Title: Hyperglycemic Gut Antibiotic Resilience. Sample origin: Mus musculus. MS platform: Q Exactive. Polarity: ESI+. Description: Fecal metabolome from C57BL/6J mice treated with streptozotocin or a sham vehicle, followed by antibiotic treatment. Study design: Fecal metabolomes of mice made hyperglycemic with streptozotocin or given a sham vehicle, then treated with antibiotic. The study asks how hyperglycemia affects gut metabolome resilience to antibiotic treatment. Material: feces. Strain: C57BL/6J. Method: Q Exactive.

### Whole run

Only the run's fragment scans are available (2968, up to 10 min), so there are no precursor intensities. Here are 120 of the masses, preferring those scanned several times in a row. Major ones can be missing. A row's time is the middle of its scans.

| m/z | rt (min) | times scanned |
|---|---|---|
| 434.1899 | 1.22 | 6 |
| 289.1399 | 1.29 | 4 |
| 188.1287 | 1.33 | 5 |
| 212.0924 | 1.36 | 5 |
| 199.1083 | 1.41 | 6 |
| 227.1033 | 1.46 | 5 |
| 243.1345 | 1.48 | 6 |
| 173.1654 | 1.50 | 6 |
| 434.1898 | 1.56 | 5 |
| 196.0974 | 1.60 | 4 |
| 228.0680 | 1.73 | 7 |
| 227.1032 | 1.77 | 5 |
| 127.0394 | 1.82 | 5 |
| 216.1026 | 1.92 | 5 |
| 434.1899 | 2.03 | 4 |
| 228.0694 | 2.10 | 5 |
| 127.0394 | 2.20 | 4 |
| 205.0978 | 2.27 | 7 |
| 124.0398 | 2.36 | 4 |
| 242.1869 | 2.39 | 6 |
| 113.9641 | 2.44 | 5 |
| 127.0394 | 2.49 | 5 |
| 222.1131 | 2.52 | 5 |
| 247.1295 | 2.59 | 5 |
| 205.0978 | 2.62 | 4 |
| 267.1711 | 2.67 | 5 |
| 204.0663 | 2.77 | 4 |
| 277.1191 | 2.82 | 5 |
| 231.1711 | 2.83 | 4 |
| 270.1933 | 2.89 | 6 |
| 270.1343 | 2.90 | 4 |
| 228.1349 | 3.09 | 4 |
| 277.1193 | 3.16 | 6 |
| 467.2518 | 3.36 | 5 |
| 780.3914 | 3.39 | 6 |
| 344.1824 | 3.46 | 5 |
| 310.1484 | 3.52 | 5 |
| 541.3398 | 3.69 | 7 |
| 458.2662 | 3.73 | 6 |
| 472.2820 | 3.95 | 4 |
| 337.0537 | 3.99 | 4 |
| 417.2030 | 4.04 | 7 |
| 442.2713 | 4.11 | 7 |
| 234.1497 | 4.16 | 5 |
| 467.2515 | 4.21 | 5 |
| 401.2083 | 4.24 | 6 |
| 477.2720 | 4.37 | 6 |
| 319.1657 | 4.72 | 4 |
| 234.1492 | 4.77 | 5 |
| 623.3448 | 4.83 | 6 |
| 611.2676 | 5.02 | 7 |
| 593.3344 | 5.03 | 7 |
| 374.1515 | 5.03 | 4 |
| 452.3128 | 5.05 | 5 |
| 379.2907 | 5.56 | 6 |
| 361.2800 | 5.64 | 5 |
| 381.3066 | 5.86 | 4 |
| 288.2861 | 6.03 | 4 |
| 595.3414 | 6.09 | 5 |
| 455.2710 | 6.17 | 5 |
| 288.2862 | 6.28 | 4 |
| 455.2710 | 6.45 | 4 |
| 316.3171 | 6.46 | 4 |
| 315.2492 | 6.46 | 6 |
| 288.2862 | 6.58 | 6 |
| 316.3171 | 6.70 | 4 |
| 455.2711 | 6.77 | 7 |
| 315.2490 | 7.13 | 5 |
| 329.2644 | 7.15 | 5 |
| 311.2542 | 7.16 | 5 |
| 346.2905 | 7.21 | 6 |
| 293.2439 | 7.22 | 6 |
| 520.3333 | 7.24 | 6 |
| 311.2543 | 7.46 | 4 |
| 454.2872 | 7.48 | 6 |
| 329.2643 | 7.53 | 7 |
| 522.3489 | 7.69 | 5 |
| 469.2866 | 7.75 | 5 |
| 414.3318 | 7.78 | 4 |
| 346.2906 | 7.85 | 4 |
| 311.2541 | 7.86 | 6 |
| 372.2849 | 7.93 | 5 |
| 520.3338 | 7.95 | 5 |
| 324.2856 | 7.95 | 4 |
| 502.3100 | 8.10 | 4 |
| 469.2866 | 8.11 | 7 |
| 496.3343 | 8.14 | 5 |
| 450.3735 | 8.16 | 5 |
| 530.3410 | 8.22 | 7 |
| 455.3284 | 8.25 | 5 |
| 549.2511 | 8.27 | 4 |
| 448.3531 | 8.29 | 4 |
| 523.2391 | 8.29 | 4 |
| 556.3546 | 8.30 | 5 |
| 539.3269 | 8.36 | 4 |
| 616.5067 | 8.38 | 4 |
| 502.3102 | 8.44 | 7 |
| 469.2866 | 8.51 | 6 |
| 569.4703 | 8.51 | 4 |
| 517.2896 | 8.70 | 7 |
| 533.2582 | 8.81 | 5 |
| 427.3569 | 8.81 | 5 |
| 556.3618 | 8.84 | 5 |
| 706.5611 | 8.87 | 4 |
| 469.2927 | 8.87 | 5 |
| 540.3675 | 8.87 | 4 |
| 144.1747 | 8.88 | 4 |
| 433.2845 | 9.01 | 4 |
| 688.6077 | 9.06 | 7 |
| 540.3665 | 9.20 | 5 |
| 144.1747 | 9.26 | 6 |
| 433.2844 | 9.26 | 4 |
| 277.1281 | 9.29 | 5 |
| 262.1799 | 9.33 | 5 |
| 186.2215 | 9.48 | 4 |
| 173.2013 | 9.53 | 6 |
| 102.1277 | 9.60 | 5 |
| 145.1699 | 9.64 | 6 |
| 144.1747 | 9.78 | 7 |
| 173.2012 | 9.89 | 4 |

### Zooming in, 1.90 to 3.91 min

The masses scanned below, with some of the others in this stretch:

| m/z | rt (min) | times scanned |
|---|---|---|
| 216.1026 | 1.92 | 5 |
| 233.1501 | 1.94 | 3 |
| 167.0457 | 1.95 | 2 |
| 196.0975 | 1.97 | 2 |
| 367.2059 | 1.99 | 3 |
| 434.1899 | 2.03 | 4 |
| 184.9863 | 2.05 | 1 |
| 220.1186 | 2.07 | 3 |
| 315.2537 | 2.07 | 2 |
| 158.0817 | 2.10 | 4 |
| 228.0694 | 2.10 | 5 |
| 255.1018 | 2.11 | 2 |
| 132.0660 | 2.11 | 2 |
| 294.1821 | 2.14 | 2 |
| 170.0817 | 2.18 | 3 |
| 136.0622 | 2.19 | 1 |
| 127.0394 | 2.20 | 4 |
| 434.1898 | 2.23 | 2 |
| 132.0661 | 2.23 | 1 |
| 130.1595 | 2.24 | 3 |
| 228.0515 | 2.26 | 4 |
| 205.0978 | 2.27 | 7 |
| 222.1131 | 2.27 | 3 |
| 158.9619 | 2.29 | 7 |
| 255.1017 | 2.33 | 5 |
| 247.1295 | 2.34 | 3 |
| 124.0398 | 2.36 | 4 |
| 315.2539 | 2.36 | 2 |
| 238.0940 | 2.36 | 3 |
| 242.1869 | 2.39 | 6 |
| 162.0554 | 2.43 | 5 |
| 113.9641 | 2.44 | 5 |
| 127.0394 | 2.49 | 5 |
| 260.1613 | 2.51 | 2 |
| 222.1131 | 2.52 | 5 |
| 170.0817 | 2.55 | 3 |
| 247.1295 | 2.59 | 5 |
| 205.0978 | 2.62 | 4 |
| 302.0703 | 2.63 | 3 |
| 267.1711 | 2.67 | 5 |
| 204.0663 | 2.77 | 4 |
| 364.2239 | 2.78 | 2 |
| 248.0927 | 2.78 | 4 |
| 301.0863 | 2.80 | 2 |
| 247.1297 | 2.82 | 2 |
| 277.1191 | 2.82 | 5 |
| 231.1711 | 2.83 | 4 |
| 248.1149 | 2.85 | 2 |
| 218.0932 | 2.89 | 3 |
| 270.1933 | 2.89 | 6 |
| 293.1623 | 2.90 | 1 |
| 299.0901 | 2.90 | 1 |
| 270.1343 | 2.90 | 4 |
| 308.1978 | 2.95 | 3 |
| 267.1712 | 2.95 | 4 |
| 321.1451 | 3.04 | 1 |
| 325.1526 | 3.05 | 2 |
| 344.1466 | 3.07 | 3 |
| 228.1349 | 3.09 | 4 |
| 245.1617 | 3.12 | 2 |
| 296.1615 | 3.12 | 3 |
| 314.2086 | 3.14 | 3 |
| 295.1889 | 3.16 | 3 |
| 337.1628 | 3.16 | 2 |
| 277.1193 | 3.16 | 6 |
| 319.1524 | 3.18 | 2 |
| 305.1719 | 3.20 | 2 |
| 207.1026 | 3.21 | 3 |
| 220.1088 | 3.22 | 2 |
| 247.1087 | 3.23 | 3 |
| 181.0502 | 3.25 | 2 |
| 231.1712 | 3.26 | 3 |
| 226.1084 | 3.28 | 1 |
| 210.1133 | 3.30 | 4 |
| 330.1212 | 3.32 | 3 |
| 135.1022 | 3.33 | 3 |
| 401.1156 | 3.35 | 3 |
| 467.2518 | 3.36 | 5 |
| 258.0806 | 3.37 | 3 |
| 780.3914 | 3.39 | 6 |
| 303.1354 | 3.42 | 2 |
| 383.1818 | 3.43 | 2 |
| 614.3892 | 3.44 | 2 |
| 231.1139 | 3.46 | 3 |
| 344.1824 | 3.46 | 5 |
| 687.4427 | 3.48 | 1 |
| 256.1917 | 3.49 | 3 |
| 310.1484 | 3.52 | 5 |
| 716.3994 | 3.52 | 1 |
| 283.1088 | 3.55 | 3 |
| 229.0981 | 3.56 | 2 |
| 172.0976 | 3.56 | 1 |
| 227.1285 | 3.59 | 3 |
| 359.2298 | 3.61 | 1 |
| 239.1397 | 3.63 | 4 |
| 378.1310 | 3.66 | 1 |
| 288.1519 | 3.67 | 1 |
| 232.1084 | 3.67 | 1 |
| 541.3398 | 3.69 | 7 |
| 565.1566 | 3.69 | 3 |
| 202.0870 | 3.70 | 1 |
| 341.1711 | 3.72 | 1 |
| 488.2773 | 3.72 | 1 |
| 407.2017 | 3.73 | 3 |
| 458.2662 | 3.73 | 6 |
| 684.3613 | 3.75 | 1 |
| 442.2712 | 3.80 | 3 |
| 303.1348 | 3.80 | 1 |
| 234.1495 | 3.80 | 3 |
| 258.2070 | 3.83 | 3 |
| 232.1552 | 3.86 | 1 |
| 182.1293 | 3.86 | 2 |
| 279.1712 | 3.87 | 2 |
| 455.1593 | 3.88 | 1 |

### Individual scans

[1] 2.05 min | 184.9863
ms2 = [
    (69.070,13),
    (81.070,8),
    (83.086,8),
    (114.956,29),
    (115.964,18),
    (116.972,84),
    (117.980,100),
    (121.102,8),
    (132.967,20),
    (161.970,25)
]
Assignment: Likely inorganic or metal-containing ion.

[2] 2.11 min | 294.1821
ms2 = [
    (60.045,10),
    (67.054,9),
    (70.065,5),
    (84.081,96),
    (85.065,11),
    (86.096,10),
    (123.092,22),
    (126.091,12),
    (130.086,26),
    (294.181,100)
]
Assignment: Best ion formula, uncertain: C15H24N3O3+. Class: Carboxylic acids and derivatives.
Chance of each structure for C15H24N3O3 [M]+:
0.14 CC(=O)NC(CCCC[n+]1ccc(N(C)C)cc1)C(=O)O (in silico)
0.86 something else
Peaks:
60.045 = C2H6NO+
67.054 = C5H7+
70.065 = C4H8N+
84.081 = C5H10N+
85.065 = C5H9O+
86.096 = C5H12N+
123.092 = C7H11N2+
126.091 = C7H12NO+
130.086 = C6H12NO2+
294.181 = C15H24N3O3+ precursor

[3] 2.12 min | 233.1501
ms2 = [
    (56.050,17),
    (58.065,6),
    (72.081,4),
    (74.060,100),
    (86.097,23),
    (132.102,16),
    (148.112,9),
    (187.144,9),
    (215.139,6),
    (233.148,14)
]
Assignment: C10H21N2O4+; most likely C10H20N2O4 as [M+H]+. No structure assigned. Class: Carboxylic acids and derivatives.
Peaks:
56.050 = C3H6N+
58.065 = C3H8N+
74.060 = C3H8NO+
86.097 = C5H12N+
132.102 = C6H14NO2+
187.144 = C9H19N2O2+ (loss of CH2O2)
215.139 = C10H19N2O3+ (loss of H2O)
233.148 = C10H21N2O4+ precursor

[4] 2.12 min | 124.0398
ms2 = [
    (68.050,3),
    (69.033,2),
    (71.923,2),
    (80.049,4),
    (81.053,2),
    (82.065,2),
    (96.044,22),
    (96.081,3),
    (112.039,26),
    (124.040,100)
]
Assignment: C6H6NO2+; most likely C6H5NO2 as [M+H]+. No structure assigned.
Peaks:
68.050 = C4H6N+ (loss of C2O2)
69.033 = C4H5O+ (loss of C2HNO)
80.049 = C5H6N+ (loss of CO2)
96.044 = C5H6NO+ (loss of CO)
124.040 = C6H6NO2+ precursor

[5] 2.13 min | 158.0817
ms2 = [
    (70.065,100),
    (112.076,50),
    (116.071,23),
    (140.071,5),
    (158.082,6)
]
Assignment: Likely N-acetylproline, CC(=O)N1CCCC1C(=O)O (C7H11NO3, [M+H]+). Class: Carboxylic acids and derivatives.
Chance of each structure for C7H11NO3 [M+H]+:
0.83 N-acetylproline, CC(=O)N1CCCC1C(=O)O
0.17 something else
Peaks:
70.065 = C4H8N+ pyrrolinium (proline/pyrrolidine immonium)
112.076 = C6H10NO+ (loss of CH2O2)
116.071 = C5H10NO2+ (loss of C2H2O)
140.071 = C7H10NO2+ (loss of H2O)
158.082 = C7H12NO3+ precursor

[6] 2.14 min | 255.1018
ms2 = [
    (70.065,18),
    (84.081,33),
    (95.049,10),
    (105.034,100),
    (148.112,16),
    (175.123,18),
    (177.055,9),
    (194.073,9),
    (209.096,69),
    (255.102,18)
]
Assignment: Mass differences fit CH2O2 to 209.096. Low-mass fragments fit 148.112 C10H14N+, 95.049 C6H7O+, 84.081 C5H10N+, 70.065 C4H8N+. Ranked ion formulas (unconfirmed): C8H19N2O5S+, score 0.11. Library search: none.

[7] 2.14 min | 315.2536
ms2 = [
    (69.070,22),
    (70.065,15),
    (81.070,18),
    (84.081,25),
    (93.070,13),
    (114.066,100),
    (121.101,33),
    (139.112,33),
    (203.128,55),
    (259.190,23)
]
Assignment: Mass differences fit C4H8 to 259.190. Low-mass fragments fit 139.112 C9H15O+, 114.066 C4H8N3O+, 93.070 C7H9+, 84.081 C5H10N+, 81.070 C6H9+, 70.065 C4H8N+, 69.070 C5H9+. No formula scored well. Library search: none.

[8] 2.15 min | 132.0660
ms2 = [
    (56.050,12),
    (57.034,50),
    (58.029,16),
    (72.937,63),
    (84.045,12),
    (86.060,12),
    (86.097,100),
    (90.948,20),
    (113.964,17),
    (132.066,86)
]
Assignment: C5H10NO3+; most likely C5H9NO3 as [M+H]+. No structure assigned. Some main peaks are unassigned, so the spectrum may be mixed.

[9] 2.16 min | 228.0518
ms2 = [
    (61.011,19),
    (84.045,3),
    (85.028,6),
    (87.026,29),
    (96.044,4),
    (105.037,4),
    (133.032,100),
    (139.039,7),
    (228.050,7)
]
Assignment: Best ion formula, uncertain: C9H10NO6+. This scan alone may not settle the call. Some main peaks are unassigned, so the spectrum may be mixed.

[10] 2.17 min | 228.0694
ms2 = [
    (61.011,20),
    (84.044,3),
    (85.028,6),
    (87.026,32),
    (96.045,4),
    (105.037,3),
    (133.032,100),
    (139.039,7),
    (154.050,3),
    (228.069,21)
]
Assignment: Best ion formula, uncertain: C10H14NO3S+.
Peaks:
61.011 = C2H5S+
85.028 = C4H5O2+
87.026 = C4H7S+
96.045 = C5H6NO+
133.032 = C5H9O2S+ (loss of C5H5NO)
139.039 = C7H7O3+ (loss of C3H7NS)
228.069 = C10H14NO3S+ precursor

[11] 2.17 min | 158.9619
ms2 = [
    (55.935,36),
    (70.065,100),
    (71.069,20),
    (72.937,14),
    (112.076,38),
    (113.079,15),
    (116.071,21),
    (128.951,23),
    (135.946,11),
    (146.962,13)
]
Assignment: Likely salt cluster ion.

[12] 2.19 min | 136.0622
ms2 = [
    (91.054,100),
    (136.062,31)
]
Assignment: Composition C5H6N5+; not identified further. Some main peaks are unassigned, so the spectrum may be mixed.

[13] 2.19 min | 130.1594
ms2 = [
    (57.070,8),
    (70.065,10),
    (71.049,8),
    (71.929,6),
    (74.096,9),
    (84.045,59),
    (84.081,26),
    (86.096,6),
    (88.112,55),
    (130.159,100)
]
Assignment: Best ion formula, uncertain: C8H20N+.

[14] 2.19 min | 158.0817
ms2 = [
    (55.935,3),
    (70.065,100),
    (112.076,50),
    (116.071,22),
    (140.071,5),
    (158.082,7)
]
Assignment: Likely N-acetylproline, CC(=O)N1CCCC1C(=O)O (C7H11NO3, [M+H]+). Class: Carboxylic acids and derivatives.
Chance of each structure for C7H11NO3 [M+H]+:
0.84 N-acetylproline, CC(=O)N1CCCC1C(=O)O
0.16 something else
Peaks:
70.065 = C4H8N+ pyrrolinium (proline/pyrrolidine immonium)
112.076 = C6H10NO+ (loss of CH2O2)
116.071 = C5H10NO2+ (loss of C2H2O)
140.071 = C7H10NO2+ (loss of H2O)
158.082 = C7H12NO3+ precursor

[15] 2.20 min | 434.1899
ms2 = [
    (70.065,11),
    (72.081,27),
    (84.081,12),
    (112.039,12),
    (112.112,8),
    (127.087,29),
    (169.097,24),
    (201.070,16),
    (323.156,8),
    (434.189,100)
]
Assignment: Best ion formula, uncertain: C17H32N5O4S2+.
Peaks:
70.065 = C4H8N+
72.081 = C4H10N+
84.081 = C5H10N+
112.039 = C5H6NO2+
112.112 = C7H14N+
127.087 = C6H11N2O+
169.097 = C8H13N2O2+
323.156 = C12H27N4O2S2+
434.189 = C17H32N5O4S2+ precursor

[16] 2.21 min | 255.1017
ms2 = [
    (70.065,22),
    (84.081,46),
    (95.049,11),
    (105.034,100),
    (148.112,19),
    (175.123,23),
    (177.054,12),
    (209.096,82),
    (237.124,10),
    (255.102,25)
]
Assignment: Mass differences fit CH2O2 to 209.096, C6H6 to 177.054. Low-mass fragments fit 148.112 C10H14N+, 95.049 C6H7O+, 84.081 C5H10N+, 70.065 C4H8N+. Ranked ion formulas (unconfirmed): C8H19N2O5S+, score 0.14. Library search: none.

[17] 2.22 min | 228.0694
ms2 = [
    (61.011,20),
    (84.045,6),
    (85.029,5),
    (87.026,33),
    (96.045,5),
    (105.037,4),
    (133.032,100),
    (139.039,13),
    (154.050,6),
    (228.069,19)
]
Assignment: Best ion formula, uncertain: C10H14NO3S+.
Peaks:
61.011 = C2H5S+
84.045 = C4H6NO+
85.029 = C4H5O2+
87.026 = C4H7S+
96.045 = C5H6NO+
105.037 = C4H9OS+
133.032 = C5H9O2S+ (loss of C5H5NO)
139.039 = C7H7O3+ (loss of C3H7NS)
154.050 = C7H8NO3+ (loss of C3H6S)
228.069 = C10H14NO3S+ precursor

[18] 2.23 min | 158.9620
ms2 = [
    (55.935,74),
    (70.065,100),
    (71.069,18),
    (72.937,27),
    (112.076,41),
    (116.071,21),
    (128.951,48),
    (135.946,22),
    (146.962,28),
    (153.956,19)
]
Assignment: Likely salt cluster ion.

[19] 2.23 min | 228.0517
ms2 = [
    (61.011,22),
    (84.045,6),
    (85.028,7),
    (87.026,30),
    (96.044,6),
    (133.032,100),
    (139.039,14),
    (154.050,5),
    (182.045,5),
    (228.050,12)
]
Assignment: Best ion formula, uncertain: C9H10NO6+. This scan alone may not settle the call. Some main peaks are unassigned, so the spectrum may be mixed.

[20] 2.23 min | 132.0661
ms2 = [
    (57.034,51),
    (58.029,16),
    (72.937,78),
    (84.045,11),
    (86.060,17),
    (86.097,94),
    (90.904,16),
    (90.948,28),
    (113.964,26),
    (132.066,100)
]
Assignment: C5H10NO3+; most likely C5H9NO3 as [M+H]+. No structure assigned.

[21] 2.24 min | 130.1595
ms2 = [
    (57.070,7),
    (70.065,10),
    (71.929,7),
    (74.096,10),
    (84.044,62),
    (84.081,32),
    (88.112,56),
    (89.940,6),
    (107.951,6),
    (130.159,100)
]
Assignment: Best ion formula, uncertain: C8H20N+.

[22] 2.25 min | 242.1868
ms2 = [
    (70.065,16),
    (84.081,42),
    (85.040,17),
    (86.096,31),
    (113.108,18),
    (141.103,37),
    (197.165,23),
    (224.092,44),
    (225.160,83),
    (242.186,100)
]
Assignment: Best ion formula, uncertain: C12H24N3O2+.
Chance of each structure for C12H23N3O2 [M+H]+:
0.18 3-(4-aminobutyl)-6-(2-methylpropyl)piperazine-2,5-dione, CC(C)CC1NC(=O)C(CCCCN)NC1=O
0.04 3-(4-aminobutyl)-6-[(2S)-butan-2-yl]piperazine-2,5-dione, CCC(C)C1NC(=O)C(CCCCN)NC1=O (in silico)
0.78 something else
Peaks:
70.065 = C4H8N+
84.081 = C5H10N+
85.040 = C3H5N2O+
86.096 = C5H12N+
113.108 = C6H13N2+
141.103 = C7H13N2O+
197.165 = C11H21N2O+ (loss of CH3NO)
225.160 = C12H21N2O2+ (loss of NH3)
242.186 = C12H24N3O2+ precursor

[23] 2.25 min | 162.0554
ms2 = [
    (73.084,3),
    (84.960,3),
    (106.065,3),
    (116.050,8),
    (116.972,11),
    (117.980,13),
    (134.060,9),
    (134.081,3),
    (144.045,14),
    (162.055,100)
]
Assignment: C9H8NO2+; most likely C9H7NO2 as [M+H]+. No structure assigned.

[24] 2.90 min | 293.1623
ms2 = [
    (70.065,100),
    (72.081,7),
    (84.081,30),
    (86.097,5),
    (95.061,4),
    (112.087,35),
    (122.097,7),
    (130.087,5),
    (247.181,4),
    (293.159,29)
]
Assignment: Low-mass fragments fit 122.097 C8H12N+, 112.087 C5H10N3+, 86.097 C5H12N+, 84.081 C5H10N+, 72.081 C4H10N+, 70.065 C4H8N+. Ranked ion formulas (unconfirmed): C14H21N4O3+, score 0.16. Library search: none.

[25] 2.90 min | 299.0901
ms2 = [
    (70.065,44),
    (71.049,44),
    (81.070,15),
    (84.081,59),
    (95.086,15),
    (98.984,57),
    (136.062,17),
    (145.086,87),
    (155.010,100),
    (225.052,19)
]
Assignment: Low-mass fragments fit 145.086 C7H13O3+, 95.086 C7H11+, 84.081 C5H10N+, 81.070 C6H9+, 71.049 C4H7O+, 70.065 C4H8N+. No formula scored well. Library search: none.

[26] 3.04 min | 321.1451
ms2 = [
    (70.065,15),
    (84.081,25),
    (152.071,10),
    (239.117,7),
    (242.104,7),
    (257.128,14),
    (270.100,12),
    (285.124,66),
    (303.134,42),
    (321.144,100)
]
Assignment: Best ion formula, uncertain: C16H21N2O5+. The call may need more than this one scan.
Peaks:
70.065 = C4H8N+
84.081 = C5H10N+
152.071 = C8H10NO2+
239.117 = C15H15N2O+
242.104 = C14H14N2O2+•
257.128 = C15H17N2O2+ (loss of CH2O2 + H2O)
270.100 = C15H14N2O3+•
285.124 = C16H17N2O3+ (loss of 2 H2O)
303.134 = C16H19N2O4+ (loss of H2O)
321.144 = C16H21N2O5+ precursor

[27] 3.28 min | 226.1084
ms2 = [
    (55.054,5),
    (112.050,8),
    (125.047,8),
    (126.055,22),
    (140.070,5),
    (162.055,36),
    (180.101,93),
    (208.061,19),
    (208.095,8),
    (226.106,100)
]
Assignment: Low-mass fragments fit 126.055 C6H8NO2+, 55.054 C4H7+. No formula scored well. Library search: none.

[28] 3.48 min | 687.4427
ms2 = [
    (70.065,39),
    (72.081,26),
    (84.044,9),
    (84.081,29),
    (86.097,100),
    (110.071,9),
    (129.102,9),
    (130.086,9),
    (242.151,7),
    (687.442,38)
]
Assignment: Best ion formula, uncertain: C31H59N8O9+.
Peaks:
70.065 = C4H8N+
72.081 = C4H10N+
84.044 = C4H6NO+
84.081 = C5H10N+
86.097 = C5H12N+
110.071 = C5H8N3+
129.102 = C6H13N2O+
130.086 = C6H12NO2+
242.151 = C11H20N3O3+
687.442 = C31H59N8O9+ precursor

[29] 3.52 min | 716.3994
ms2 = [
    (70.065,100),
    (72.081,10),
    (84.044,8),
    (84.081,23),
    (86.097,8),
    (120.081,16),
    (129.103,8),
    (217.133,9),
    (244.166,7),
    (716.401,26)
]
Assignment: C35H54N7O9+; most likely C35H53N7O9 as [M+H]+. No structure assigned.
Chance of each structure for C35H53N7O9 [M+H]+:
0.20 CC(C)C(N)C(=O)N1CCCC1C(=O)NC(Cc1ccccc1)C(=O)NC(CCC(=O)O)C(=O)N1CCCC1C(=O)NC(CCCCN)C(=O)O (in silico)
0.80 something else
Peaks:
70.065 = C4H8N+
72.081 = C4H10N+
84.044 = C4H6NO+
84.081 = C5H10N+
86.097 = C5H12N+
120.081 = C8H10N+
129.103 = C6H13N2O+
217.133 = C13H17N2O+
244.166 = C11H22N3O3+
716.401 = C35H54N7O9+ precursor

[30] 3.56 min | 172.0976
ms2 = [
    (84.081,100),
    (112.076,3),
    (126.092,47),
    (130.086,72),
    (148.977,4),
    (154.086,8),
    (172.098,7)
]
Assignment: C8H14NO3+; most likely C8H13NO3 as [M+H]+. No structure assigned. Class: Carboxylic acids and derivatives.
Peaks:
84.081 = C5H10N+ (loss of C3H4O3)
126.092 = C7H12NO+ (loss of CH2O2)
130.086 = C6H12NO2+ (loss of C2H2O)
154.086 = C8H12NO2+ (loss of H2O)
172.098 = C8H14NO3+ precursor

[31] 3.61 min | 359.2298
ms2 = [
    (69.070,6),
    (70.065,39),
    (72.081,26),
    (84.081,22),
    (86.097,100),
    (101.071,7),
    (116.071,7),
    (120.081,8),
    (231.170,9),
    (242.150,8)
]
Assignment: C16H31N4O5+; most likely C16H30N4O5 as [M+H]+. No structure assigned.
Peaks:
69.070 = C5H9+
70.065 = C4H8N+
72.081 = C4H10N+
84.081 = C5H10N+
86.097 = C5H12N+
101.071 = C4H9N2O+
116.071 = C5H10NO2+
120.081 = C8H10N+
231.170 = C11H23N2O3+
242.150 = C11H20N3O3+

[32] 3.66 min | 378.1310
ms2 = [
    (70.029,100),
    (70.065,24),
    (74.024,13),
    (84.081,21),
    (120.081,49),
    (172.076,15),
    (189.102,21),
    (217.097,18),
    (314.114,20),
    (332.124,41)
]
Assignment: C17H20N3O7+; most likely C17H19N3O7 as [M+H]+. No structure assigned.
Chance of each structure for C17H19N3O7 [M+H]+:
0.15 O=C(O)CC(NC(=O)CC1NC(=O)C(Cc2ccccc2)NC1=O)C(=O)O
0.04 O=C(O)CC1NC(=O)C(CC(=O)O)NC(=O)C(Cc2ccccc2)NC1=O (in silico)
0.81 something else
Peaks:
70.029 = C3H4NO+
70.065 = C4H8N+
74.024 = C2H4NO2+
84.081 = C5H10N+
120.081 = C8H10N+
172.076 = C11H10NO+
189.102 = C11H13N2O+
217.097 = C12H13N2O2+
314.114 = C16H16N3O4+ (loss of CH2O2 + H2O)
332.124 = C16H18N3O5+ (loss of CH2O2)

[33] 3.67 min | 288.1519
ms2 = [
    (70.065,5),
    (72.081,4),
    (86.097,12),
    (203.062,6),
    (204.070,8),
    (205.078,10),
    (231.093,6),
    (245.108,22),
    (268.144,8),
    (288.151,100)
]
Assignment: Composition C16H19FN3O+; not identified further. May be an in-source fragment.
Peaks:
70.065 = C4H8N+
72.081 = C4H10N+
86.097 = C5H12N+
203.062 = C11H8FN2O+ (loss of C5H11N)
204.070 = C11H9FN2O+•
205.078 = C11H10FN2O+ (loss of C5H9N)
231.093 = C13H12FN2O+ (loss of C3H7N)
245.108 = C14H14FN2O+ (loss of C2H5N)
268.144 = C16H18N3O+ (loss of HF)
288.151 = C16H19FN3O+ precursor

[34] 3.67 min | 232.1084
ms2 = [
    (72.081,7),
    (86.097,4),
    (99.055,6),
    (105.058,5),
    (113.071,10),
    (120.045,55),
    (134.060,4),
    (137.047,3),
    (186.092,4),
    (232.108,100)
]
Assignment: Composition C12H14N3O2+; not identified further.
Peaks:
72.081 = C4H10N+
99.055 = C4H7N2O+
113.071 = C5H9N2O+
120.045 = C7H6NO+
134.060 = C8H8NO+ (loss of C4H6N2O)
232.108 = C12H14N3O2+ precursor

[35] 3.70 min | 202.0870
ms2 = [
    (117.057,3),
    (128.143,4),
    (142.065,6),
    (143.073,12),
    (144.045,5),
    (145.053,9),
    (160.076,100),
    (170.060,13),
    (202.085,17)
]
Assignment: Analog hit: Indolelactic acid | O=C(O)C(O)Cc1c[nH]c2ccccc12 | [M+H-H2O]+ | delta +14.0157 | +CH2. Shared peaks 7, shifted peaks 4. Ion formula C12H12NO2+. The formula is firmer than the structure.
Peaks:
142.065 = C10H8N+ (loss of C2H4O2)
143.073 = C10H9N+•
144.045 = C9H6NO+ (loss of C3H6O)
160.076 = C10H10NO+ (loss of C2H2O)
170.060 = C11H8NO+ (loss of CH4O)
202.085 = C12H12NO2+ precursor

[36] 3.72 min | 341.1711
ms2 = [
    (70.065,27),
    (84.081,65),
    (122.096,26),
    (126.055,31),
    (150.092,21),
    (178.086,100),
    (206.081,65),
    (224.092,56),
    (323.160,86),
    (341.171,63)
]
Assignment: C16H25N2O6+; most likely C16H24N2O6 as [M+H]+. No structure assigned.
Chance of each structure for C16H24N2O6 [M+H]+:
0.13 Miridesap, O=C(O)C1CCCN1C(=O)CCCCC(=O)N1CCCC1C(=O)O
0.87 something else
Peaks:
70.065 = C4H8N+
84.081 = C5H10N+
122.096 = C8H12N+
126.055 = C6H8NO2+
150.092 = C9H12NO+
178.086 = C10H12NO2+
206.081 = C11H12NO3+
224.092 = C11H14NO4+
323.160 = C16H23N2O5+ (loss of H2O)
341.171 = C16H25N2O6+ precursor

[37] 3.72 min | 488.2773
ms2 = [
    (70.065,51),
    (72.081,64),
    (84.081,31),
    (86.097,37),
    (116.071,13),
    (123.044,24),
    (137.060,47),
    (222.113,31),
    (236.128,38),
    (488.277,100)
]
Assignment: Composition C26H38N3O6+; not identified further. Class: Phenols.
Peaks:
70.065 = C4H8N+
72.081 = C4H10N+
84.081 = C5H10N+
86.097 = C5H12N+
116.071 = C5H10NO2+
123.044 = C7H7O2+
137.060 = C8H9O2+
222.113 = C12H16NO3+
236.128 = C13H18NO3+
488.277 = C26H38N3O6+ precursor

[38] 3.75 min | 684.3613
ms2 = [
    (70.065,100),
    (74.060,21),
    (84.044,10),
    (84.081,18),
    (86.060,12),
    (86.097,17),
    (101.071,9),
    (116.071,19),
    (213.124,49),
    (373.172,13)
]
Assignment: C30H50N7O11+; most likely C30H49N7O11 as [M+H]+. No structure assigned.
Chance of each structure for C30H49N7O11 [M+H]+:
0.20 CC(=O)NC(C(=O)NC(C(=O)NC(CCC(N)=O)C(=O)NC(C(=O)N1CCCC1C(=O)N1CCCC1C(=O)O)C(C)C)C(C)O)C(C)O (in silico)
0.80 something else
Peaks:
70.065 = C4H8N+
74.060 = C3H8NO+
84.044 = C4H6NO+
84.081 = C5H10N+
86.060 = C4H8NO+
86.097 = C5H12N+
101.071 = C4H9N2O+
116.071 = C5H10NO2+
213.124 = C10H17N2O3+

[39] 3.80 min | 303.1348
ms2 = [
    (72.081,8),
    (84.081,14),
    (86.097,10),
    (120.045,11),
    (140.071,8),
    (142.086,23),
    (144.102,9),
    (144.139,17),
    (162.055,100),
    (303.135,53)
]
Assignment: Best ion formula, uncertain: C16H19N2O4+. This ion alone may not settle the call.
Peaks:
72.081 = C4H10N+
84.081 = C5H10N+
86.097 = C5H12N+
120.045 = C7H6NO+
140.071 = C7H10NO2+
142.086 = C7H12NO2+
144.102 = C7H14NO2+
162.055 = C9H8NO2+
303.135 = C16H19N2O4+ precursor

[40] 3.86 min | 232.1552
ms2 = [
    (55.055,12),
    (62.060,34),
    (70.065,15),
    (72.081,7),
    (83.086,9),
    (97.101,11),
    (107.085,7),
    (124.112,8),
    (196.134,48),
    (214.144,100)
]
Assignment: Composition C11H22NO4+; not identified further. Class: Hydroxy acids and derivatives.
Peaks:
55.055 = C4H7+
62.060 = C2H8NO+
70.065 = C4H8N+
72.081 = C4H10N+
83.086 = C6H11+
97.101 = C7H13+
107.085 = C8H11+
124.112 = C8H14N+
196.134 = C11H18NO2+ (loss of 2 H2O)
214.144 = C11H20NO3+ (loss of H2O)

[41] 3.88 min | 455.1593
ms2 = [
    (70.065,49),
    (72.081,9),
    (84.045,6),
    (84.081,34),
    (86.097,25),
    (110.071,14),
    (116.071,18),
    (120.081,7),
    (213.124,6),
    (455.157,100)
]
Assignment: C22H28KN2O6+; most likely C22H28N2O6 as [M+K]+. No structure assigned. Class: Phenols. This ion alone may not settle the call.
Peaks:
70.065 = C4H8N+
72.081 = C4H10N+
84.045 = C4H6NO+
84.081 = C5H10N+
86.097 = C5H12N+
116.071 = C5H10NO2+
120.081 = C8H10N+
213.124 = C10H17N2O3+
455.157 = C22H28KN2O6+ precursor

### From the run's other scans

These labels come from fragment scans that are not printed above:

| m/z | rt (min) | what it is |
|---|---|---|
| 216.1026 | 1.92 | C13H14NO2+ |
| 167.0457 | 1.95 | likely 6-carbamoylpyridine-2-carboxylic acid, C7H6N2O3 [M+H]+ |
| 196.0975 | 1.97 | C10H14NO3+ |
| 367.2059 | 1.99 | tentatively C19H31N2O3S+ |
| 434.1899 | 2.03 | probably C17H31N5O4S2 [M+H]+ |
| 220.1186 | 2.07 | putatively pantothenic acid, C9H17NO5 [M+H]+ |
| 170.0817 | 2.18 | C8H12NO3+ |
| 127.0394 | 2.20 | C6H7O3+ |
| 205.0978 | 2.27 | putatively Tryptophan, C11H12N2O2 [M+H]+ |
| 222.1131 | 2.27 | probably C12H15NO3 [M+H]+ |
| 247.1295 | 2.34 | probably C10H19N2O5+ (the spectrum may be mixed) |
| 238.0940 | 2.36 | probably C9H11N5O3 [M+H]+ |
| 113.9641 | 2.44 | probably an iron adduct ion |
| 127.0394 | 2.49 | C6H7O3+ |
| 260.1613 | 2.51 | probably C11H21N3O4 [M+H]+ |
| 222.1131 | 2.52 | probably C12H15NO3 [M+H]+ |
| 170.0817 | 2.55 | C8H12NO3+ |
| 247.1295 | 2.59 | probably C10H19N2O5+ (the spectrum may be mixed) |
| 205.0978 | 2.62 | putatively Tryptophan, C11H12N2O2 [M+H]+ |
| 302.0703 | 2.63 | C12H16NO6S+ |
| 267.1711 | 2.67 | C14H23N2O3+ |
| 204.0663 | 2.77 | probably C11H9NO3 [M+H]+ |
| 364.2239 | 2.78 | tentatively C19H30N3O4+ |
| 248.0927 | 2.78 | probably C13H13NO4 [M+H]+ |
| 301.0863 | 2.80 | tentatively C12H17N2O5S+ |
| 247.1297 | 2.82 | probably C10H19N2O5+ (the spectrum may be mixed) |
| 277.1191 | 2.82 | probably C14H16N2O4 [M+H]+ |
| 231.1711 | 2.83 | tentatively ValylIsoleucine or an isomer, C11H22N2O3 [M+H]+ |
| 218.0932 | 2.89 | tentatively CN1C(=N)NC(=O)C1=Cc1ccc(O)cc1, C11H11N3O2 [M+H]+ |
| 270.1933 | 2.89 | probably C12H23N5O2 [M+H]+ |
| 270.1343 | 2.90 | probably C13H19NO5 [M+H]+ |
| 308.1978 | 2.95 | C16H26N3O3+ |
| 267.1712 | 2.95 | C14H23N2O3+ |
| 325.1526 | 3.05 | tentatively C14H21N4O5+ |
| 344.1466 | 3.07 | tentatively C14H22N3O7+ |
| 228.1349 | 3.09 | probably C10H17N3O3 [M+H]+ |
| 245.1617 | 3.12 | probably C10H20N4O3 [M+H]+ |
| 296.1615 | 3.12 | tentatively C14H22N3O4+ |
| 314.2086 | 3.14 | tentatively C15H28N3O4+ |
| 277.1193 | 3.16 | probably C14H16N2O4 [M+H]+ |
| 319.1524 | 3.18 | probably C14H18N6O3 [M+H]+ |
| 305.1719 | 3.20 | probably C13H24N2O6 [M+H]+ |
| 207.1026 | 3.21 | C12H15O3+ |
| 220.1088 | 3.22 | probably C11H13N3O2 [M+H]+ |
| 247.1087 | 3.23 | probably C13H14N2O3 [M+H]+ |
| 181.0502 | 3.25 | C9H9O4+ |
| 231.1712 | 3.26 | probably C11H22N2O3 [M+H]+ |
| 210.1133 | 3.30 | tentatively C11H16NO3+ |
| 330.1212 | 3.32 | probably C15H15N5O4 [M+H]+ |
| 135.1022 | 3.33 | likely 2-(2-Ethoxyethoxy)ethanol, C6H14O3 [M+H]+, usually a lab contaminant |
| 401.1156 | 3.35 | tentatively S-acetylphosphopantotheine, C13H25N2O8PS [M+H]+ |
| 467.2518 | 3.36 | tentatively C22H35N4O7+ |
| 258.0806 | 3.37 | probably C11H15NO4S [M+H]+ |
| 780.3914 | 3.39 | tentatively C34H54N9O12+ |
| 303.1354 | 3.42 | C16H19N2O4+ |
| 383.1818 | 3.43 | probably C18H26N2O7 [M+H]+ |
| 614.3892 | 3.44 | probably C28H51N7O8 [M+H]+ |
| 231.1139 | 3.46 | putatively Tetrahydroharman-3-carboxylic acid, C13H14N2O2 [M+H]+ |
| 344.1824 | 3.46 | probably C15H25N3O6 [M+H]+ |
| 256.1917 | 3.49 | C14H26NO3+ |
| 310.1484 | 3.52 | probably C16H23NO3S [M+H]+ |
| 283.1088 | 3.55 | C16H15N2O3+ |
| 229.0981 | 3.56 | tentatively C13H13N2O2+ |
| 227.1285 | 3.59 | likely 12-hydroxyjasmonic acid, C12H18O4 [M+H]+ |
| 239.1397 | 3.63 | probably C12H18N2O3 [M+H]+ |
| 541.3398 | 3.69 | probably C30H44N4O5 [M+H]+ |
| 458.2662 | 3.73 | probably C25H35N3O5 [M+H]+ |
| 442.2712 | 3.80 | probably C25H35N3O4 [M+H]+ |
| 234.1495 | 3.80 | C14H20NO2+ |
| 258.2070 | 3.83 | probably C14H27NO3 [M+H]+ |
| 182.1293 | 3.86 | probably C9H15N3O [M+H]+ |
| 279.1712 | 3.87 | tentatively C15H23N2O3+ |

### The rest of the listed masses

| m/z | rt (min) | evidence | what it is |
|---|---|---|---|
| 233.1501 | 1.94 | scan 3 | probably C10H20N2O4 [M+H]+ |
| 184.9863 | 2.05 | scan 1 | probably an inorganic or metal-containing ion |
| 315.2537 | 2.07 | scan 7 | not assigned |
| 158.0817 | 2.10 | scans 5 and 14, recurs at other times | likely N-acetylproline, C7H11NO3 [M+H]+ (perhaps background, or a peak's tail) |
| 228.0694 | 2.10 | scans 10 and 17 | tentatively C10H14NO3S+ |
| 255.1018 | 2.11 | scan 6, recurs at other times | not assigned (perhaps background, or a peak's tail) |
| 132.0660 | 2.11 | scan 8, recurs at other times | probably C5H9NO3 [M+H]+ (the spectrum may be mixed) (perhaps background, or a peak's tail) |
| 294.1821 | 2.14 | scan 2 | tentatively C15H24N3O3+ |
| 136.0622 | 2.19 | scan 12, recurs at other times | probably C5H6N5+ (the spectrum may be mixed) (perhaps background, or a peak's tail) |
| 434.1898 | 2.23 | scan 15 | tentatively C17H32N5O4S2+ |
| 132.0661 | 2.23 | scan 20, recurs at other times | probably C5H9NO3 [M+H]+ (perhaps background, or a peak's tail) |
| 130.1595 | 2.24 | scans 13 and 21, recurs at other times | tentatively C8H20N+ (perhaps background, or a peak's tail) |
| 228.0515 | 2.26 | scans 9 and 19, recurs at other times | tentatively C9H10NO6+ (the spectrum may be mixed) (perhaps background, or a peak's tail) |
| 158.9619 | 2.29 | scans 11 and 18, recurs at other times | probably a salt cluster ion (perhaps background, or a peak's tail) |
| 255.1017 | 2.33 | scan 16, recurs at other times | not assigned (perhaps background, or a peak's tail) |
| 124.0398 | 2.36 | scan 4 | probably C6H5NO2 [M+H]+ |
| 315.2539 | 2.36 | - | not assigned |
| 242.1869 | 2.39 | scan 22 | tentatively C12H24N3O2+ |
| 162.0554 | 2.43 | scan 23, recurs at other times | probably C9H7NO2 [M+H]+ (perhaps background, or a peak's tail) |
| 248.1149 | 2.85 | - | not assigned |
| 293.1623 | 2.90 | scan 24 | not assigned |
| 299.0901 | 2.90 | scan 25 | not assigned |
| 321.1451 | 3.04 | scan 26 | tentatively C16H21N2O5+ |
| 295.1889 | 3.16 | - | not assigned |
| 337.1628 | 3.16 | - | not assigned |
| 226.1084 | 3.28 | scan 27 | not assigned |
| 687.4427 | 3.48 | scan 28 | tentatively C31H59N8O9+ |
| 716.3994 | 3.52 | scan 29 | probably C35H53N7O9 [M+H]+ |
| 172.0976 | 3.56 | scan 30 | probably C8H13NO3 [M+H]+ |
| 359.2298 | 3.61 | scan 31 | probably C16H30N4O5 [M+H]+ |
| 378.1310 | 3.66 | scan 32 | probably C17H19N3O7 [M+H]+ |
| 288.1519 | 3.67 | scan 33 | C16H19FN3O+ |
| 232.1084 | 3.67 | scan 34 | C12H14N3O2+ |
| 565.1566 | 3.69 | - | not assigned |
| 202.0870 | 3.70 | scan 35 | C12H12NO2+ |
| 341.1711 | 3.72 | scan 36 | probably C16H24N2O6 [M+H]+ |
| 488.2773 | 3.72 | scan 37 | C26H38N3O6+ |
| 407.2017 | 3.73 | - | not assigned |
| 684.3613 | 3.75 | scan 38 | probably C30H49N7O11 [M+H]+ |
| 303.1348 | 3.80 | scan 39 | tentatively C16H19N2O4+ |
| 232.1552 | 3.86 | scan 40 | C11H22NO4+ |
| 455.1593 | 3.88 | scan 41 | probably C22H28N2O6 [M+K]+ |